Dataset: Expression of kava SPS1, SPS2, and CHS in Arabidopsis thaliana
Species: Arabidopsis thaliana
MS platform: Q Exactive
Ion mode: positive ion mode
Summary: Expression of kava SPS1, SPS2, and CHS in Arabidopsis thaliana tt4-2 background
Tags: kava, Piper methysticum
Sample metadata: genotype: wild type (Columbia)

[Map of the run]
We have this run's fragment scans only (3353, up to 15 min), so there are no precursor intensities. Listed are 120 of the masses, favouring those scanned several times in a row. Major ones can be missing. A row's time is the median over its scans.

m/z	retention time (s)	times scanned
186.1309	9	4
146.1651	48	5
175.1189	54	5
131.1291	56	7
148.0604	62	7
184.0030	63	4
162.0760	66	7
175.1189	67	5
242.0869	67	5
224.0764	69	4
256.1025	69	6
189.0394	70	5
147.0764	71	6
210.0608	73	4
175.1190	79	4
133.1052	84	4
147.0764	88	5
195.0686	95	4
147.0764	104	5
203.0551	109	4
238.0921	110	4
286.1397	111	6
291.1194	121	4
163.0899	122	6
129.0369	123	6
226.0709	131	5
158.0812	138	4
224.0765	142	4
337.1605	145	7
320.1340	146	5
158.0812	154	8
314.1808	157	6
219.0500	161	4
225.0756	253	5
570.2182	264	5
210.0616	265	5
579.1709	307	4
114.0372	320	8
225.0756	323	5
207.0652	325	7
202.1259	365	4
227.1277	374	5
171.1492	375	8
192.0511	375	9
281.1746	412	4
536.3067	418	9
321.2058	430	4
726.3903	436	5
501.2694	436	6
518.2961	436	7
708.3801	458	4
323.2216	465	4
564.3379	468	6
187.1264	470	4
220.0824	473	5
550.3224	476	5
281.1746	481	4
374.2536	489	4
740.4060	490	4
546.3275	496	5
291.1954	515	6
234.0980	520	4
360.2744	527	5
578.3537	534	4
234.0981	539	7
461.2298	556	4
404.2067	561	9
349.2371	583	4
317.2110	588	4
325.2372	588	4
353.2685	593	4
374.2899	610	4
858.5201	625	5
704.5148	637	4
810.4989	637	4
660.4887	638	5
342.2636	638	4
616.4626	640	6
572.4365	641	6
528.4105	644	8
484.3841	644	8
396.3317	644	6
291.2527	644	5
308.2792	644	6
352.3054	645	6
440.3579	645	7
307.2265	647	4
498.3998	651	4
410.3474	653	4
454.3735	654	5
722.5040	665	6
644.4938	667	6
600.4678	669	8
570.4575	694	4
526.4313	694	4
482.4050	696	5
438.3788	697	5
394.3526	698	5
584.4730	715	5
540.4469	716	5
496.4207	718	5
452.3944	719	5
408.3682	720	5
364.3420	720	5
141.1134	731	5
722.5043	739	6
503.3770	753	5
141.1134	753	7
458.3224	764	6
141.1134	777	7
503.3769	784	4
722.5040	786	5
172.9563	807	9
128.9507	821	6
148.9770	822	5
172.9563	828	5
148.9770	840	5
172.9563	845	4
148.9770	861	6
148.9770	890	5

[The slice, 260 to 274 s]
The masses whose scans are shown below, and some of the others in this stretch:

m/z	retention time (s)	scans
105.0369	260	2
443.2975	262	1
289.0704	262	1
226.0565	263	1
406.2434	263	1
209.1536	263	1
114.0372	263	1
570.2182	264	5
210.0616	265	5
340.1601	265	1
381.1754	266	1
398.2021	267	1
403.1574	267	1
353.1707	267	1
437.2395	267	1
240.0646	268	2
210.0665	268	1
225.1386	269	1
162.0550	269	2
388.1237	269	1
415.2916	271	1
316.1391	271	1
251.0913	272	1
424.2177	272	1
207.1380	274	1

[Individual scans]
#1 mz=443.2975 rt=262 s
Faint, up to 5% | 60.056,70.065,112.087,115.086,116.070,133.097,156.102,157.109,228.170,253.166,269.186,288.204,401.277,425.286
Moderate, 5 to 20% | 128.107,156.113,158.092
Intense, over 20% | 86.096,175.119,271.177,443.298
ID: Ion C20H39N6O5+, likely [M+H]+ of C20H38N6O5; structure open.

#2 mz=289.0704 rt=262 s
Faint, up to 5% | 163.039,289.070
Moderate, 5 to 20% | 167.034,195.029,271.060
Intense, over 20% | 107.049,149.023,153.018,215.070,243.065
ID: [M+H]+ of Dihydrokaempferol (C15H12O6); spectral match. O=C1c2c(O)cc(O)cc2OC(c2ccc(O)cc2)C1O

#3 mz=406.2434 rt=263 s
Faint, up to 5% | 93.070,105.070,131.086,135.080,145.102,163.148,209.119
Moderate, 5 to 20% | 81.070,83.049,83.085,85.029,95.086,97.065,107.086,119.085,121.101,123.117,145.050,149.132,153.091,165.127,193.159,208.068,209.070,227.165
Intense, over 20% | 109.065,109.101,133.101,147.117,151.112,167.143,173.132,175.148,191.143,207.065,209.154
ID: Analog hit: a known compound | CC(O)C=CC1C(C)C(OC2OC(CO)C(O)C(O)C2O)C(O)CC1(C)C | [M+NH4]+ | delta -2.0157 | -H2. Formula C19H32O8, [M+NH4]+. Treat the relationship as a lead only.

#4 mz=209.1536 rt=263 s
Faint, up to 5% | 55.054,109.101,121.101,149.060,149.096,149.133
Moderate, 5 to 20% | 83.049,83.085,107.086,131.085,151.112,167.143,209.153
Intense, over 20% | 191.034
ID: Precursor loses C2H2O to 167.143. Tentative composition C13H21O2+. The call may need more than this one scan. Some main peaks are unassigned, so the spectrum may be mixed.

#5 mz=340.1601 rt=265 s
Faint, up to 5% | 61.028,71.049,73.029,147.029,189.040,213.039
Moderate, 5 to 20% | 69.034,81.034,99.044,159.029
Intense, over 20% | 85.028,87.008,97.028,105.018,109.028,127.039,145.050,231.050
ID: Ion C13H26NO9+, likely [M+NH4]+ of C13H22O9; structure open.
Structure candidates for C13H22O9 [M+NH4]+, most likely first: CCCCOC1OC(COC(=O)CC(=O)O)C(O)C(O)C1O (in silico) (11%) | CC(C)COC1OC(COC(=O)CC(=O)O)C(O)C(O)C1O (in silico) (3%) | other (86%)

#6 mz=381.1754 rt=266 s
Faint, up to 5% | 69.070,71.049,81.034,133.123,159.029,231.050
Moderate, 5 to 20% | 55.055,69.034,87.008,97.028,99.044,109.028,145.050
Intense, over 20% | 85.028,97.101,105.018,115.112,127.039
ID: Ion C16H29O10+, likely [M+H]+ of C16H28O10; structure open.

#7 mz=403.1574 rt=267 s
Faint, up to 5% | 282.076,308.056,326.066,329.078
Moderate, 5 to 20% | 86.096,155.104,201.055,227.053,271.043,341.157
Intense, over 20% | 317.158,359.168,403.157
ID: Elutes with scan 6, and the two masses fit one molecule, C16H28O10, as [M+H]+ there and [M+Na]+ here. That would make the ion C16H28NaO10+.

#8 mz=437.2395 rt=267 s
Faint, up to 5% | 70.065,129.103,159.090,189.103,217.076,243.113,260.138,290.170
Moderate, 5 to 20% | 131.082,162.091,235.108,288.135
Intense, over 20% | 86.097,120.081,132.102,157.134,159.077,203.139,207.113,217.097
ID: Ion C21H33N4O6+, likely [M+H]+ of C21H32N4O6; structure open. Likely class: Polypeptides.

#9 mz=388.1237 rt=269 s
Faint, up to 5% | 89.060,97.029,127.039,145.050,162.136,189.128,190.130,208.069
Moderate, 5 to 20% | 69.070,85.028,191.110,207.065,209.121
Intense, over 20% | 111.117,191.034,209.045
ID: Ion C16H22NO10+, likely [M+NH4]+ of C16H18O10; structure open.

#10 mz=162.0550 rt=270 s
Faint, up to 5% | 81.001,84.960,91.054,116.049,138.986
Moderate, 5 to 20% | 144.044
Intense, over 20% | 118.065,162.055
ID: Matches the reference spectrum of Indole-3-carboxylic acid. Formula C9H7NO2, ion [M+H]+, structure O=C(O)c1c[nH]c2ccccc12.

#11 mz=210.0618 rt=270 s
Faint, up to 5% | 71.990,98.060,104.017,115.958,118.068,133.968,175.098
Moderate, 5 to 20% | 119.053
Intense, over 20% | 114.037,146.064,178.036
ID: Ion C7H16NO2S2+, likely [M+H]+ of C7H15NO2S2; structure open.

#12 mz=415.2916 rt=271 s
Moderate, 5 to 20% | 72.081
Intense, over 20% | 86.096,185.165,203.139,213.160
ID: Ion C20H39N4O5+, likely [M+H]+ of C20H38N4O5; structure open.

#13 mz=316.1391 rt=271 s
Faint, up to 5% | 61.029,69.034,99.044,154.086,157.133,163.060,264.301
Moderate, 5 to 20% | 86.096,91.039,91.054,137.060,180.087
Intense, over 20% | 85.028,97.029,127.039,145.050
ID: The ion is C14H22NO7+. Likely class: Organooxygen compounds.

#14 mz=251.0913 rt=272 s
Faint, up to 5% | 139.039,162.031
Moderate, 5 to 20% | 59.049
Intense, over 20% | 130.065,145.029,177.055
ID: The ion is C13H15O5+. Likely class: Cinnamic acids and derivatives.
Structure candidates, most likely first: COc1cc(C=CC(=O)OCC2CO2)ccc1O as [M+H]+ (17%) | 1-feruloyl-glycerol, COc1cc(C=CC(=O)OCC(O)CO)ccc1O as [M+H-H2O]+ (16%) | other (67%)

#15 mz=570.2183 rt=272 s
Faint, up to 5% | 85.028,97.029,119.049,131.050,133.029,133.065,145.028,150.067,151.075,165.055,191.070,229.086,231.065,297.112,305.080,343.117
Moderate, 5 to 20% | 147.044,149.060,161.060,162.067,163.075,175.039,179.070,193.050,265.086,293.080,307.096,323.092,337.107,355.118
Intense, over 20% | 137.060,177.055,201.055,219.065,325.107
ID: Ion C26H36NO13+, likely [M+NH4]+ of C26H32O13; structure open.
Structure candidates for C26H32O13 [M+NH4]+, most likely first: COc1cc(C=CC(=O)O)ccc1OC(CO)C(O)c1ccc(OC2OC(CO)C(O)C(O)C2O)c(OC)c1 (8%) | COc1cc(C(OC2OC(CO)C(O)C(O)C2O)C(CO)Oc2ccc(C=CC(=O)O)cc2OC)ccc1O (in silico) (5%) | other (87%)

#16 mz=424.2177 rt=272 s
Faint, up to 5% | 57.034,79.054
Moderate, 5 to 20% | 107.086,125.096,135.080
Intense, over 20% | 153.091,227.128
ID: Ion C18H34NO10+, likely [M+NH4]+ of C18H30O10; structure open.

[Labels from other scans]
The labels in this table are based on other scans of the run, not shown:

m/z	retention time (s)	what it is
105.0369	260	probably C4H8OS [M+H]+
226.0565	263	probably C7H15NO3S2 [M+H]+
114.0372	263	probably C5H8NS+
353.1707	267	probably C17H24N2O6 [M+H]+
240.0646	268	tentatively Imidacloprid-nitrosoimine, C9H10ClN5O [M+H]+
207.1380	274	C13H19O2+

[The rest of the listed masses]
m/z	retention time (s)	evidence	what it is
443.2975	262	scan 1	probably C20H38N6O5 [M+H]+
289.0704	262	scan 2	putatively Dihydrokaempferol, C15H12O6 [M+H]+
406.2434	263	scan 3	probably C19H32O8 [M+NH4]+
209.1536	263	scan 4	tentatively C13H21O2+ (the spectrum may be mixed)
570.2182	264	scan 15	probably C26H32O13 [M+NH4]+
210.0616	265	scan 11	probably C7H15NO2S2 [M+H]+
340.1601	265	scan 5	probably C13H22O9 [M+NH4]+
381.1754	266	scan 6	probably C16H28O10 [M+H]+
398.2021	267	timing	probably [M+NH4]+ of the molecule that gives 381.1754 (C16H28O10)
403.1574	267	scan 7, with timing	probably [M+Na]+ of the molecule that gives 381.1754 (C16H28O10)
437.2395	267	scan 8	probably C21H32N4O6 [M+H]+
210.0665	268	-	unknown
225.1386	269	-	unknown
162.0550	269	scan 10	putatively Indole-3-carboxylic acid, C9H7NO2 [M+H]+
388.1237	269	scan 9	probably C16H18O10 [M+NH4]+
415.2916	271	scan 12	probably C20H38N4O5 [M+H]+
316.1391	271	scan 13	C14H22NO7+
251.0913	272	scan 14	C13H15O5+
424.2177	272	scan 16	probably C18H30O10 [M+NH4]+

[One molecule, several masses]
- At 266 s, 3 masses probably come from one molecule, C16H28O10: 381.1754 [M+H]+, 403.1574 [M+Na]+ and 398.2021 [M+NH4]+.